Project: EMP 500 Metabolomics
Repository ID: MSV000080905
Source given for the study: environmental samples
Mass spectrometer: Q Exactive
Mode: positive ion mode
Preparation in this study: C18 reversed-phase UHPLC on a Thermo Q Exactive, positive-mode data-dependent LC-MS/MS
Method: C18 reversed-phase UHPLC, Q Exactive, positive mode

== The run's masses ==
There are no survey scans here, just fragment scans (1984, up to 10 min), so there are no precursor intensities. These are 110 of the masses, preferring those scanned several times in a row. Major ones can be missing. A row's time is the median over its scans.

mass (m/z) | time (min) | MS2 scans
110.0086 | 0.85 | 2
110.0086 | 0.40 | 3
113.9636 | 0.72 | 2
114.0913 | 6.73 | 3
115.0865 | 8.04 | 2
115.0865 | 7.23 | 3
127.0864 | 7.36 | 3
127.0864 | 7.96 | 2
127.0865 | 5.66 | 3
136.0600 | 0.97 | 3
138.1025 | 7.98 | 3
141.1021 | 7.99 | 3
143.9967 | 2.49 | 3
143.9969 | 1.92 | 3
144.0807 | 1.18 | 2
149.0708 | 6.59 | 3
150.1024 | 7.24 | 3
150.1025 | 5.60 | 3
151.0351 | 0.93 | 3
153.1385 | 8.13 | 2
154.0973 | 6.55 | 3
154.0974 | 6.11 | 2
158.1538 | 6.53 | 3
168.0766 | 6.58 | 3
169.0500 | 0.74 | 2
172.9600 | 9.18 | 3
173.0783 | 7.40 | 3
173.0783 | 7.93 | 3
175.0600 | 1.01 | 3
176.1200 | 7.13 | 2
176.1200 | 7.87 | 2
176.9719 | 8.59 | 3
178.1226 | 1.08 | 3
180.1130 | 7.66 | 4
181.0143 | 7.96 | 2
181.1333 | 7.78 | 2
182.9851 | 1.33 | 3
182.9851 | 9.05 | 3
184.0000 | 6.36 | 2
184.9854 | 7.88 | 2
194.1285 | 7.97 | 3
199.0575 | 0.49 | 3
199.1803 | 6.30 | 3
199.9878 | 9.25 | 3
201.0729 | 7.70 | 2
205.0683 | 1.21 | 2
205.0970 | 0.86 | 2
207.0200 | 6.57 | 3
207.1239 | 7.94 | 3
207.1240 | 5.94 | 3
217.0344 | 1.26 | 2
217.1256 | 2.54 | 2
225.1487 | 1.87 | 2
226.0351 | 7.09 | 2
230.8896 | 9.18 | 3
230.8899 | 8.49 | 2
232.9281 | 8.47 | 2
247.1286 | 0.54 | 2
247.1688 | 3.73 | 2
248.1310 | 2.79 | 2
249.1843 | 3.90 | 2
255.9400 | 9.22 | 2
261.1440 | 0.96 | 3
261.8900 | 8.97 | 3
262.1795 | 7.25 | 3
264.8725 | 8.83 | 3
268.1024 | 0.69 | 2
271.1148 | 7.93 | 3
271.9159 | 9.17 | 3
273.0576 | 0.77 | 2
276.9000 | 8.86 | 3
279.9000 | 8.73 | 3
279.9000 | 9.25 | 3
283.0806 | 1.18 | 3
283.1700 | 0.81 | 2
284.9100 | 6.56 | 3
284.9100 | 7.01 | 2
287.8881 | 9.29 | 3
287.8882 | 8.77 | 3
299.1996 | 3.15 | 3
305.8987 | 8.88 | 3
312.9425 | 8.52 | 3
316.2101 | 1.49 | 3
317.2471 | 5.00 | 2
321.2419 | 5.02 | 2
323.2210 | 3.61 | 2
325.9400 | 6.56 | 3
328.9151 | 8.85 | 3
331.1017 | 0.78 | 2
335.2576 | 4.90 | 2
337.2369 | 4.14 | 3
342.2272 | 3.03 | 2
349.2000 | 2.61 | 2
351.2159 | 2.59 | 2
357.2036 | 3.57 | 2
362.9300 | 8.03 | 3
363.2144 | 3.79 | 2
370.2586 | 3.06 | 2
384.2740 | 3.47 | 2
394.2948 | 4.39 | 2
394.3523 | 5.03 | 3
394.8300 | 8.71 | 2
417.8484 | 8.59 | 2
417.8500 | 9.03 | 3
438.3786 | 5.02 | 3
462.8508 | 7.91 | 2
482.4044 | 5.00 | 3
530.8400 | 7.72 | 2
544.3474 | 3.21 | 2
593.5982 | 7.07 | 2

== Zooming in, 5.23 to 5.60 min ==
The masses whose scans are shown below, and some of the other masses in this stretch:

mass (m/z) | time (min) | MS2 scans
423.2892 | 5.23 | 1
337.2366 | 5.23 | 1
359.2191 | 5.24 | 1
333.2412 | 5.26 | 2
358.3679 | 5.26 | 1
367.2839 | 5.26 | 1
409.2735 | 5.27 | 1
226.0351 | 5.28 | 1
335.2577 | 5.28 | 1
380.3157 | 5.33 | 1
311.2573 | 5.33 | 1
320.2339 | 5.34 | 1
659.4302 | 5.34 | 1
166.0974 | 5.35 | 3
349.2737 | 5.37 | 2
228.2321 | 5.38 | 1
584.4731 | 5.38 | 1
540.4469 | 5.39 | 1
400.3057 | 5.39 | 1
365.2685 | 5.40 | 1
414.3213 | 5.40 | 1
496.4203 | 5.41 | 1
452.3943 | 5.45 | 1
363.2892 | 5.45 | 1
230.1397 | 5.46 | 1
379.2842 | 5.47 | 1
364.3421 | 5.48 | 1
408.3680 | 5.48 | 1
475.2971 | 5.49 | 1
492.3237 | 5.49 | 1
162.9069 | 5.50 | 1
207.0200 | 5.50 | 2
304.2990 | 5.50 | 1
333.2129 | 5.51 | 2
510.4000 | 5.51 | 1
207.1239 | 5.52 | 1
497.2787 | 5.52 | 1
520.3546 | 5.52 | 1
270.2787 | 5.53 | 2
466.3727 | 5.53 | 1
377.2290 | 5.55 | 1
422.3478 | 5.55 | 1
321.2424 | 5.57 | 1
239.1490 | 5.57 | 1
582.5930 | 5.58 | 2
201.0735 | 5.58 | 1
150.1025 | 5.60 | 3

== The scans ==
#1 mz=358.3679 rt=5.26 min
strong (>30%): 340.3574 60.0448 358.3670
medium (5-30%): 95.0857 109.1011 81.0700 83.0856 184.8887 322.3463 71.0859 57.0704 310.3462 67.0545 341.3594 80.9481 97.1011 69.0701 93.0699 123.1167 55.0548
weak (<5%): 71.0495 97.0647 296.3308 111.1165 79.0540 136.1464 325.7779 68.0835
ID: C22H48NO2+; most likely C22H47NO2 as [M+H]+. No structure assigned.
Fragment ions:
55.0548 = C4H7+
57.0704 = C4H9+
60.0448 = C2H6NO+
67.0545 = C5H7+
69.0701 = C5H9+
71.0495 = C4H7O+
71.0859 = C5H11+
81.0700 = C6H9+
83.0856 = C6H11+
93.0699 = C7H9+
95.0857 = C7H11+
97.0647 = C6H9O+
97.1011 = C7H13+
109.1011 = C8H13+
123.1167 = C9H15+
296.3308 = C20H42N+ loss of C2H6O2
310.3462 = C21H44N+ loss of CH4O2
322.3463 = C22H44N+ loss of 2 H2O
340.3574 = C22H46NO+ loss of H2O
358.3670 = precursor

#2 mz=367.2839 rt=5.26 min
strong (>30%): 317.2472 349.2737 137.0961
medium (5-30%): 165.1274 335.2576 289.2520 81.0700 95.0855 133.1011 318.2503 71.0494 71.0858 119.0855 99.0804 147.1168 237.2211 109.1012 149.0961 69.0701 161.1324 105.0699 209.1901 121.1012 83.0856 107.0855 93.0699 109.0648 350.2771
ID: Composition C22H39O4+; not identified further.
Fragment ions:
69.0701 = C5H9+
71.0494 = C4H7O+
71.0858 = C5H11+
81.0700 = C6H9+
83.0856 = C6H11+
93.0699 = C7H9+
95.0855 = C7H11+
99.0804 = C6H11O+
105.0699 = C8H9+
107.0855 = C8H11+
109.0648 = C7H9O+
109.1012 = C8H13+
119.0855 = C9H11+
121.1012 = C9H13+
133.1011 = C10H13+
137.0961 = C9H13O+
147.1168 = C11H15+
149.0961 = C10H13O+
161.1324 = C12H17+
165.1274 = C11H17O+
209.1901 = C14H25O+
237.2211 = C16H29O+
289.2520 = C20H33O+ loss of C2H6O3
317.2472 = C21H33O2+
335.2576 = C21H35O3+ loss of CH4O
349.2737 = C22H37O3+ loss of H2O

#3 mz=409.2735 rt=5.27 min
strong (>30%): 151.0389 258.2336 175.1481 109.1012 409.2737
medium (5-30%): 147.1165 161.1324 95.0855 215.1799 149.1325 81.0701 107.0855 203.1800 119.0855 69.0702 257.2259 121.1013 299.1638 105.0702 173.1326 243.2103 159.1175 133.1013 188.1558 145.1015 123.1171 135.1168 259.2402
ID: Composition C27H37O3+; not identified further.
Fragment ions:
69.0702 = C5H9+
81.0701 = C6H9+
95.0855 = C7H11+
105.0702 = C8H9+
107.0855 = C8H11+
109.1012 = C8H13+
119.0855 = C9H11+
121.1013 = C9H13+
123.1171 = C9H15+
133.1013 = C10H13+
135.1168 = C10H15+
145.1015 = C11H13+
147.1165 = C11H15+
149.1325 = C11H17+
151.0389 = C8H7O3+
159.1175 = C12H15+
161.1324 = C12H17+
173.1326 = C13H17+
175.1481 = C13H19+
188.1558 = C14H20+•
203.1800 = C15H23+
215.1799 = C16H23+
243.2103 = C18H27+
257.2259 = C19H29+
258.2336 = C19H30+•
299.1638 = C19H23O3+
409.2737 = precursor

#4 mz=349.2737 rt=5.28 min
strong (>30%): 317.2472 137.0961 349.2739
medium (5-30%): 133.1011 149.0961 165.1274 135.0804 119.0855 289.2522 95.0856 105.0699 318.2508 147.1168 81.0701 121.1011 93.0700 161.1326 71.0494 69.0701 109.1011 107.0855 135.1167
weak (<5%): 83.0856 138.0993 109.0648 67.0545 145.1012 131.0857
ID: Composition C22H37O3+; not identified further.
Fragment ions:
67.0545 = C5H7+
69.0701 = C5H9+
71.0494 = C4H7O+
81.0701 = C6H9+
83.0856 = C6H11+
93.0700 = C7H9+
95.0856 = C7H11+
105.0699 = C8H9+
107.0855 = C8H11+
109.0648 = C7H9O+
109.1011 = C8H13+
119.0855 = C9H11+
121.1011 = C9H13+
131.0857 = C10H11+
133.1011 = C10H13+
135.0804 = C9H11O+
135.1167 = C10H15+
137.0961 = C9H13O+
145.1012 = C11H13+
147.1168 = C11H15+
149.0961 = C10H13O+
161.1326 = C12H17+
165.1274 = C11H17O+
289.2522 = C20H33O+ loss of C2H4O2
317.2472 = C21H33O2+ loss of CH4O
349.2739 = precursor

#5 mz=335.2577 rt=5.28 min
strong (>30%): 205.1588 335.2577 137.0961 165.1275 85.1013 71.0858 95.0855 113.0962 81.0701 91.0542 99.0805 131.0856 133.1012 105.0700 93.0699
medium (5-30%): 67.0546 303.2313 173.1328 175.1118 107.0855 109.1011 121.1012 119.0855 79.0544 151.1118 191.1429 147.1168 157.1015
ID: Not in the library, but it fragments like FA 20:4 offset by +30.0106 = +CH2O. Formula C21H34O3, [M+H]+. The link is tentative.
Fragment ions:
67.0546 = C5H7+
71.0858 = C5H11+
79.0544 = C6H7+
81.0701 = C6H9+
85.1013 = C6H13+
91.0542 = C7H7+
93.0699 = C7H9+
95.0855 = C7H11+
99.0805 = C6H11O+
105.0700 = C8H9+
107.0855 = C8H11+
109.1011 = C8H13+
113.0962 = C7H13O+
119.0855 = C9H11+
121.1012 = C9H13+
131.0856 = C10H11+
133.1012 = C10H13+
137.0961 = C9H13O+
147.1168 = C11H15+
151.1118 = C10H15O+
157.1015 = C12H13+
165.1275 = C11H17O+
173.1328 = C13H17+
175.1118 = C12H15O+
191.1429 = C13H19O+
205.1588 = C14H21O+
335.2577 = precursor

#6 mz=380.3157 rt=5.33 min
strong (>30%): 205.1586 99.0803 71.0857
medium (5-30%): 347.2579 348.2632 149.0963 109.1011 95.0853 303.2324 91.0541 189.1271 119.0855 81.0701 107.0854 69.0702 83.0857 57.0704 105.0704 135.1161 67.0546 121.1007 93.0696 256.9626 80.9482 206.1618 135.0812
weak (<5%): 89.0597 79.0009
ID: Composition C23H42NO3+; not identified further.
Fragment ions:
57.0704 = C4H9+
67.0546 = C5H7+
69.0702 = C5H9+
71.0857 = C5H11+
81.0701 = C6H9+
83.0857 = C6H11+
91.0541 = C7H7+
93.0696 = C7H9+
95.0853 = C7H11+
99.0803 = C6H11O+
105.0704 = C8H9+
107.0854 = C8H11+
109.1011 = C8H13+
119.0855 = C9H11+
121.1007 = C9H13+
135.0812 = C9H11O+
135.1161 = C10H15+
149.0963 = C10H13O+
189.1271 = C13H17O+
205.1586 = C14H21O+
303.2324 = C20H31O2+

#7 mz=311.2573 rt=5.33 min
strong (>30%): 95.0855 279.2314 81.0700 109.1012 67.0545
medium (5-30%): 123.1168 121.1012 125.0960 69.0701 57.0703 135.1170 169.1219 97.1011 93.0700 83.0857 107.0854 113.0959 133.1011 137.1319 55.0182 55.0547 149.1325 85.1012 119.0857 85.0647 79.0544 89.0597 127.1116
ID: Composition C19H35O3+; not identified further. Likely class: Fatty Acyls.
Fragment ions:
55.0182 = C3H3O+
55.0547 = C4H7+
57.0703 = C4H9+
67.0545 = C5H7+
69.0701 = C5H9+
79.0544 = C6H7+
81.0700 = C6H9+
83.0857 = C6H11+
85.0647 = C5H9O+
85.1012 = C6H13+
93.0700 = C7H9+
95.0855 = C7H11+
97.1011 = C7H13+
107.0854 = C8H11+
109.1012 = C8H13+
113.0959 = C7H13O+
119.0857 = C9H11+
121.1012 = C9H13+
123.1168 = C9H15+
125.0960 = C8H13O+
127.1116 = C8H15O+
133.1011 = C10H13+
135.1170 = C10H15+
137.1319 = C10H17+
149.1325 = C11H17+
169.1219 = C10H17O2+
279.2314 = C18H31O2+ loss of CH4O

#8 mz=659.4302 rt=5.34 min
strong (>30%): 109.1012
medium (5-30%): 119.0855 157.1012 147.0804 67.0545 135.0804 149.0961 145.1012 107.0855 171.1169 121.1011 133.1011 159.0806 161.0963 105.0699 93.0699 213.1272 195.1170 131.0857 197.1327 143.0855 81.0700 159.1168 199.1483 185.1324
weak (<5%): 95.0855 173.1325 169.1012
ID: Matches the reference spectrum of Fucoxanthin. Formula C42H58O6, ion [M+H]+, structure CC(=O)OC1CC(C)(C)C(=C=CC(C)=CC=CC(C)=CC=CC=C(C)C=CC=C(C)C(=O)CC23OC2(C)CC(O)CC3(C)C)C(C)(O)C1. (Lipids and lipid-like molecules / Prenol lipids).
Fragment ions:
67.0545 = C5H7+
81.0700 = C6H9+
93.0699 = C7H9+
95.0855 = C7H11+
105.0699 = C8H9+
107.0855 = C8H11+
109.1012 = C8H13+
119.0855 = C9H11+
121.1011 = C9H13+
131.0857 = C10H11+
133.1011 = C10H13+
135.0804 = C9H11O+
143.0855 = C11H11+
145.1012 = C11H13+
147.0804 = C10H11O+
149.0961 = C10H13O+
157.1012 = C12H13+
159.0806 = C11H11O+
159.1168 = C12H15+
161.0963 = C11H13O+
169.1012 = C13H13+
171.1169 = C13H15+
173.1325 = C13H17+
185.1324 = C14H17+
195.1170 = C15H15+
197.1327 = C15H17+
199.1483 = C15H19+
213.1272 = C15H17O+

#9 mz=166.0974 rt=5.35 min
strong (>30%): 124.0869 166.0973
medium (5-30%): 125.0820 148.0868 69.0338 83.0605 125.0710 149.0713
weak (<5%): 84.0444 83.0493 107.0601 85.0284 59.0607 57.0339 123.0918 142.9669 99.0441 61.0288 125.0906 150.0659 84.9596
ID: Composition C8H12N3O+; not identified further.
Fragment ions:
69.0338 = C4H5O+ loss of C4H7N3
83.0493 = C5H7O+ loss of C3H5N3
83.0605 = C4H7N2+ loss of C4H5NO
84.0444 = C4H6NO+ loss of C4H6N2
107.0601 = C6H7N2+ loss of C2H5NO
124.0869 = C6H10N3+ loss of C2H2O
125.0710 = C6H9N2O+ loss of C2H3N
148.0868 = C8H10N3+ loss of H2O
149.0713 = C8H9N2O+ loss of NH3
166.0973 = precursor

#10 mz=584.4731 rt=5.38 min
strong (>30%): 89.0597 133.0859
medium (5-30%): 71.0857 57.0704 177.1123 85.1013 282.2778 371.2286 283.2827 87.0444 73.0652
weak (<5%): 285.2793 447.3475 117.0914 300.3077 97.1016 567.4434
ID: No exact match. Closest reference: Polidocanol, CCCCCCCCCCCCOCCOCCOCCOCCOCCOCCOCCOCCOCCO ([M+NH4]+ 600.4681), shifted by -15.9949 (-O). That gives C30H62O9 ([M+NH4]+). Suggests one oxygen fewer (a deoxy form). Treat the relationship as a lead only.
Fragment ions:
57.0704 = C4H9+
71.0857 = C5H11+
73.0652 = C4H9O+
85.1013 = C6H13+
87.0444 = C4H7O2+
89.0597 = C4H9O2+
97.1016 = C7H13+
117.0914 = C6H13O2+
133.0859 = C6H13O3+
177.1123 = C8H17O4+
285.2793 = C18H37O2+

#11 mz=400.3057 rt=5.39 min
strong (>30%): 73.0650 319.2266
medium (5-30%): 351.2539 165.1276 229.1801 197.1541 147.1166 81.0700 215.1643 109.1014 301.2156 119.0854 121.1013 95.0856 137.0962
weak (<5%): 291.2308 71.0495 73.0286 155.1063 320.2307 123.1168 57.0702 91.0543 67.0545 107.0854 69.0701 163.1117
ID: C22H42NO5+; most likely C22H38O5 as [M+NH4]+. No structure assigned.
Fragment ions:
71.0495 = C4H7O+
73.0650 = C4H9O+
81.0700 = C6H9+
95.0856 = C7H11+
109.1014 = C8H13+
119.0854 = C9H11+
121.1013 = C9H13+
137.0962 = C9H13O+
147.1166 = C11H15+
165.1276 = C11H17O+
197.1541 = C12H21O2+
215.1643 = C12H23O3+
229.1801 = C13H25O3+
291.2308 = C19H31O2+
301.2156 = C20H29O2+
319.2266 = C20H31O3+
351.2539 = C21H35O4+

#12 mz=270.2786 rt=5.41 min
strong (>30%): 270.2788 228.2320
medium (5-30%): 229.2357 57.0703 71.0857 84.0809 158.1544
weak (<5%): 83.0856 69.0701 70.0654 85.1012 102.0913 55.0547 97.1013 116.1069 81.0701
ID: C17H36NO+; most likely C17H35NO as [M+H]+. No structure assigned.
Fragment ions:
55.0547 = C4H7+
57.0703 = C4H9+
69.0701 = C5H9+
70.0654 = C4H8N+
71.0857 = C5H11+
83.0856 = C6H11+
84.0809 = C5H10N+
85.1012 = C6H13+
97.1013 = C7H13+
102.0913 = C5H12NO+
158.1544 = C9H20NO+
228.2320 = C14H30NO+ loss of C3H6
270.2788 = precursor

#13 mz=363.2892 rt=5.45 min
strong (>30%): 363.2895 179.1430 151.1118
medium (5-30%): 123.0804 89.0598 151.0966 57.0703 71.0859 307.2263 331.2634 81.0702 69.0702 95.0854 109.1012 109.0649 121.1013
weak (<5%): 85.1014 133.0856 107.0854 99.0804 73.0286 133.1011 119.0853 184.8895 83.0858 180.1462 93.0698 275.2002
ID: Composition C23H39O3+; not identified further.
Fragment ions:
57.0703 = C4H9+
69.0702 = C5H9+
71.0859 = C5H11+
73.0286 = C3H5O2+
81.0702 = C6H9+
83.0858 = C6H11+
85.1014 = C6H13+
95.0854 = C7H11+
99.0804 = C6H11O+
107.0854 = C8H11+
109.0649 = C7H9O+
109.1012 = C8H13+
119.0853 = C9H11+
121.1013 = C9H13+
123.0804 = C8H11O+
133.1011 = C10H13+
151.1118 = C10H15O+
179.1430 = C12H19O+
307.2263 = C19H31O3+ loss of C4H8
331.2634 = C22H35O2+ loss of CH4O
363.2895 = precursor

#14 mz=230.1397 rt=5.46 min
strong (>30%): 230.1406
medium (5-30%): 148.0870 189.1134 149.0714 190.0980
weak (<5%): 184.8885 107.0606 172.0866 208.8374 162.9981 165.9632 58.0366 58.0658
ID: Composition C12H16N5+; not identified further.
Fragment ions:
107.0606 = C6H7N2+
148.0870 = C8H10N3+ loss of C4H6N2
172.0866 = C10H10N3+ loss of C2H6N2
189.1134 = C10H13N4+ loss of C2H3N
230.1406 = precursor

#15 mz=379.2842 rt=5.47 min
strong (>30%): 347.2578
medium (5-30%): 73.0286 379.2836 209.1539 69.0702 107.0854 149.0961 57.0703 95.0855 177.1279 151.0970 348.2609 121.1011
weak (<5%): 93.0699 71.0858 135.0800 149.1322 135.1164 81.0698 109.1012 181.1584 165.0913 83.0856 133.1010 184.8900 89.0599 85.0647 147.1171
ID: C23H39O4+; most likely C23H38O4 as [M+H]+. No structure assigned.
Fragment ions:
57.0703 = C4H9+
69.0702 = C5H9+
71.0858 = C5H11+
73.0286 = C3H5O2+
81.0698 = C6H9+
93.0699 = C7H9+
95.0855 = C7H11+
107.0854 = C8H11+
109.1012 = C8H13+
121.1011 = C9H13+
135.0800 = C9H11O+
135.1164 = C10H15+
149.0961 = C10H13O+
149.1322 = C11H17+
151.0970 = C6H15O4+
177.1279 = C12H17O+
209.1539 = C13H21O2+
347.2578 = C22H35O3+ loss of CH4O
379.2836 = precursor

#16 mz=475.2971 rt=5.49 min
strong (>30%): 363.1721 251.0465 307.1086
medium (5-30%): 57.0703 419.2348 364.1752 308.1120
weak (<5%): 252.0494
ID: C28H44O4P+; most likely C28H43O4P as [M+H]+. No structure assigned. Likely class: Organic phosphoric acids and derivatives.
Fragment ions:
57.0703 = C4H9+
251.0465 = C12H12O4P+
307.1086 = C16H20O4P+
363.1721 = C20H28O4P+
419.2348 = C24H36O4P+ loss of C4H8

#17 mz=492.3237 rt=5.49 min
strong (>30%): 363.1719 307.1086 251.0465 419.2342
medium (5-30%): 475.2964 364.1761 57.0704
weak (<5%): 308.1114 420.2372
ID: Comes out with scan 16, and together they fit one molecule, C28H43O4P, as [M+H]+ there and [M+NH4]+ here. [M+NH4]+ of C28H43O4P; best candidate, uncertain: bis(2,4-ditert-butylphenyl) hydrogen phosphate, CC(C)(C)c1ccc(OP(=O)(O)Oc2ccc(C(C)(C)C)cc2C(C)(C)C)c(C(C)(C)C)c1. Likely class: Organic phosphoric acids and derivatives.
Candidates for C28H43O4P [M+NH4]+, with the chance of each:
bis(2,4-ditert-butylphenyl) hydrogen phosphate, CC(C)(C)c1ccc(OP(=O)(O)Oc2ccc(C(C)(C)C)cc2C(C)(C)C)c(C(C)(C)C)c1 0.64
bis(2,6-ditert-butylphenyl) hydrogen phosphate, CC(C)(C)c1cccc(C(C)(C)C)c1OP(=O)(O)Oc1c(C(C)(C)C)cccc1C(C)(C)C 0.04
bis(3,5-ditert-butylphenyl) hydrogen phosphate, CC(C)(C)c1cc(OP(=O)(O)Oc2cc(C(C)(C)C)cc(C(C)(C)C)c2)cc(C(C)(C)C)c1 0.03
none of these 0.29
Fragment ions:
57.0704 = C4H9+
251.0465 = C12H12O4P+
307.1086 = C16H20O4P+
363.1719 = C20H28O4P+
419.2342 = C24H36O4P+ loss of C4H11N
475.2964 = C28H44O4P+ loss of NH3

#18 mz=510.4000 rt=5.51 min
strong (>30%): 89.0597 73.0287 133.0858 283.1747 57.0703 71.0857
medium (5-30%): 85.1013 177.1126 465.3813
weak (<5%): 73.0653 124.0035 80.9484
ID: C26H56NO8+; most likely C26H52O8 as [M+NH4]+. No structure assigned. Likely class: Carboxylic acids and derivatives.
Candidates for C26H52O8 [M+NH4]+, with the chance of each:
CCCCCCCCCCCCCOCCOCCOCCOCCOCCOCCOC=O (in silico) 0.05
CCCCCCCCCCCCCC(=O)OCCOCCOCCOCCOCCOCCO 0.05
none of these 0.90
Fragment ions:
57.0703 = C4H9+
71.0857 = C5H11+
73.0287 = C3H5O2+
85.1013 = C6H13+
89.0597 = C4H9O2+
133.0858 = C6H13O3+
177.1126 = C8H17O4+
283.1747 = C12H27O7+

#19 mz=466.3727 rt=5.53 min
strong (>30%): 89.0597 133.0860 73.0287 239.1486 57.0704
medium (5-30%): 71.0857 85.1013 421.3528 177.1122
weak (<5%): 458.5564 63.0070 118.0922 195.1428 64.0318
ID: C24H52NO7+; most likely C24H48O7 as [M+NH4]+. No structure assigned. Likely class: Carboxylic acids and derivatives.
Candidates for C24H48O7 [M+NH4]+, with the chance of each:
CCCCCCCCCCCCCC(=O)OCCOCCOCCOCCOCCO 0.07
CCCCCCCCCCCCCOCCOCCOCCOCCOCCOC=O (in silico) 0.07
CCCCCCCCCCCCOCCOCCOCCOCCOCCOC(C)=O 0.04
none of these 0.82
Fragment ions:
57.0704 = C4H9+
71.0857 = C5H11+
73.0287 = C3H5O2+
85.1013 = C6H13+
239.1486 = C10H23O6+
421.3528 = C23H49O6+ loss of CH3NO

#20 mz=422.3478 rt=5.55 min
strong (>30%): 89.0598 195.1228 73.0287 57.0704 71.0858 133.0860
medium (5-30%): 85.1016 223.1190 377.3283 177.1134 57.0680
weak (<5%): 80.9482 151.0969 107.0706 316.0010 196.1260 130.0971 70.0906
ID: C22H48NO6+; most likely C22H44O6 as [M+NH4]+. No structure assigned. Likely class: Carboxylic acids and derivatives.
Candidates for C22H44O6 [M+NH4]+, with the chance of each:
CCCCCCCCCCCCCOCCOCCOCCOCCOC=O (in silico) 0.20
none of these 0.80
Fragment ions:
57.0704 = C4H9+
71.0858 = C5H11+
73.0287 = C3H5O2+
85.1016 = C6H13+
107.0706 = C4H11O3+
151.0969 = C6H15O4+
195.1228 = C8H19O5+

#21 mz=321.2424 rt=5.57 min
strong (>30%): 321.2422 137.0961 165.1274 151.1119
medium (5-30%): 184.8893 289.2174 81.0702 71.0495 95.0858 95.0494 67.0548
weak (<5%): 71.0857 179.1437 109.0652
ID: Composition C20H33O3+; not identified further.
Fragment ions:
67.0548 = C5H7+
71.0495 = C4H7O+
71.0857 = C5H11+
81.0702 = C6H9+
95.0494 = C6H7O+
95.0858 = C7H11+
109.0652 = C7H9O+
137.0961 = C9H13O+
151.1119 = C10H15O+
165.1274 = C11H17O+
179.1437 = C12H19O+
289.2174 = C19H29O2+ loss of CH4O
321.2422 = precursor

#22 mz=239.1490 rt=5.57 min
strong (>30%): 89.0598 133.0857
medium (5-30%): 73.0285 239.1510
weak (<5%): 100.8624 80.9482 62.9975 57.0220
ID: pentaethylene glycol, OCCOCCOCCOCCOCCO; C10H22O6, [M+H]+. No standard was run. Likely class: Organooxygen compounds.
Candidates for C10H22O6 [M+H]+, with the chance of each:
pentaethylene glycol, OCCOCCOCCOCCOCCO 0.90
none of these 0.10
Fragment ions:
73.0285 = C3H5O2+
89.0598 = C4H9O2+
133.0857 = C6H13O3+
239.1510 = precursor

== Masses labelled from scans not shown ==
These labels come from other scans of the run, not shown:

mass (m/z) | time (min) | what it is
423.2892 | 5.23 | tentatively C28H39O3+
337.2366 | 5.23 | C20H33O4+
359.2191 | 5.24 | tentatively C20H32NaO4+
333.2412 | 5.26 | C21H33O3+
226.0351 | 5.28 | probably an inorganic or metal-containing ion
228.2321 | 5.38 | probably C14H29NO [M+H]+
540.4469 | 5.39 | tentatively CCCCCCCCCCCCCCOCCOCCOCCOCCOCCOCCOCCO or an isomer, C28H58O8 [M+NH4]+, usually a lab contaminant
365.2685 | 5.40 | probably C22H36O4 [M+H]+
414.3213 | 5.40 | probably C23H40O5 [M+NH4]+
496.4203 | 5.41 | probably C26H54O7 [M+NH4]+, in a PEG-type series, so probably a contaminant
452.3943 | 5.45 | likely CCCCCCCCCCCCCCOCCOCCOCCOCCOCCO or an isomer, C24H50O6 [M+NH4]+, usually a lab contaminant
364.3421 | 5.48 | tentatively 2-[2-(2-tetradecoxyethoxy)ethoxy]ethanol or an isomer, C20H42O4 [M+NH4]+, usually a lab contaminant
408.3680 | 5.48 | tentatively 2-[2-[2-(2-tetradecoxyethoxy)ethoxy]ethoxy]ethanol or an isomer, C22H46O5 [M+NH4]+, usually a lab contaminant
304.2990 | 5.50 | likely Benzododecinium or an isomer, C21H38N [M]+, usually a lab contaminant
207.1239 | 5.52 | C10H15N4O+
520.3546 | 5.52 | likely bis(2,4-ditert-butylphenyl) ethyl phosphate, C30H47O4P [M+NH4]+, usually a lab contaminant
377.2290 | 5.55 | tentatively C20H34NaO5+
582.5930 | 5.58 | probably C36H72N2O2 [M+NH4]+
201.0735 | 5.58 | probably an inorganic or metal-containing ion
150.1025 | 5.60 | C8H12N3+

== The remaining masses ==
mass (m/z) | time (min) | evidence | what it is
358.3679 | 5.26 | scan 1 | probably C22H47NO2 [M+H]+
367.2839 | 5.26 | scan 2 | C22H39O4+
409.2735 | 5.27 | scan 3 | C27H37O3+
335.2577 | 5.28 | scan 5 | probably C21H34O3 [M+H]+
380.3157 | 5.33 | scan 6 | C23H42NO3+
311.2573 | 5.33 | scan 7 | C19H35O3+
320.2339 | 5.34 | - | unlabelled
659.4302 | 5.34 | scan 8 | putatively Fucoxanthin, C42H58O6 [M+H]+
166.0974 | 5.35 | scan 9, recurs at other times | C8H12N3O+ (perhaps background, or a peak's tail)
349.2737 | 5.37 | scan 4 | C22H37O3+
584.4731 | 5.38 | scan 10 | probably C30H62O9 [M+NH4]+, in a PEG-type series, so probably a contaminant
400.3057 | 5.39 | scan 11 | probably C22H38O5 [M+NH4]+
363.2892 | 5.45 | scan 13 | C23H39O3+
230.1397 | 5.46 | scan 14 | C12H16N5+
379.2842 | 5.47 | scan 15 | probably C23H38O4 [M+H]+
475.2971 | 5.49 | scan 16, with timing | probably [M+H]+ of the molecule that gives 492.3237 (C28H43O4P), usually a lab contaminant
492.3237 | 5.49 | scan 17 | tentatively bis(2,4-ditert-butylphenyl) hydrogen phosphate, C28H43O4P [M+NH4]+, usually a lab contaminant
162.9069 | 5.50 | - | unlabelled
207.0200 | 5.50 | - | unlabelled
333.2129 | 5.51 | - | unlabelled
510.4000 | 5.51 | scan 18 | probably C26H52O8 [M+NH4]+
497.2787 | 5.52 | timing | probably [M+Na]+ of the molecule that gives 492.3237 (C28H43O4P), usually a lab contaminant
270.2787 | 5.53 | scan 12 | probably C17H35NO [M+H]+
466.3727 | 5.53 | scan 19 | probably C24H48O7 [M+NH4]+
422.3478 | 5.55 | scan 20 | probably C22H44O6 [M+NH4]+
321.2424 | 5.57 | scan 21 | C20H33O3+
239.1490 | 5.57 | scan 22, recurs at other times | pentaethylene glycol, C10H22O6 [M+H]+, usually a lab contaminant (perhaps background, or a peak's tail)

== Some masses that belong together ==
- At 5.49 min, 3 masses probably come from one molecule, tentatively bis(2,4-ditert-butylphenyl) hydrogen phosphate (C28H43O4P), usually a lab contaminant: 492.3237 [M+NH4]+, 475.2971 [M+H]+ and 497.2787 [M+Na]+.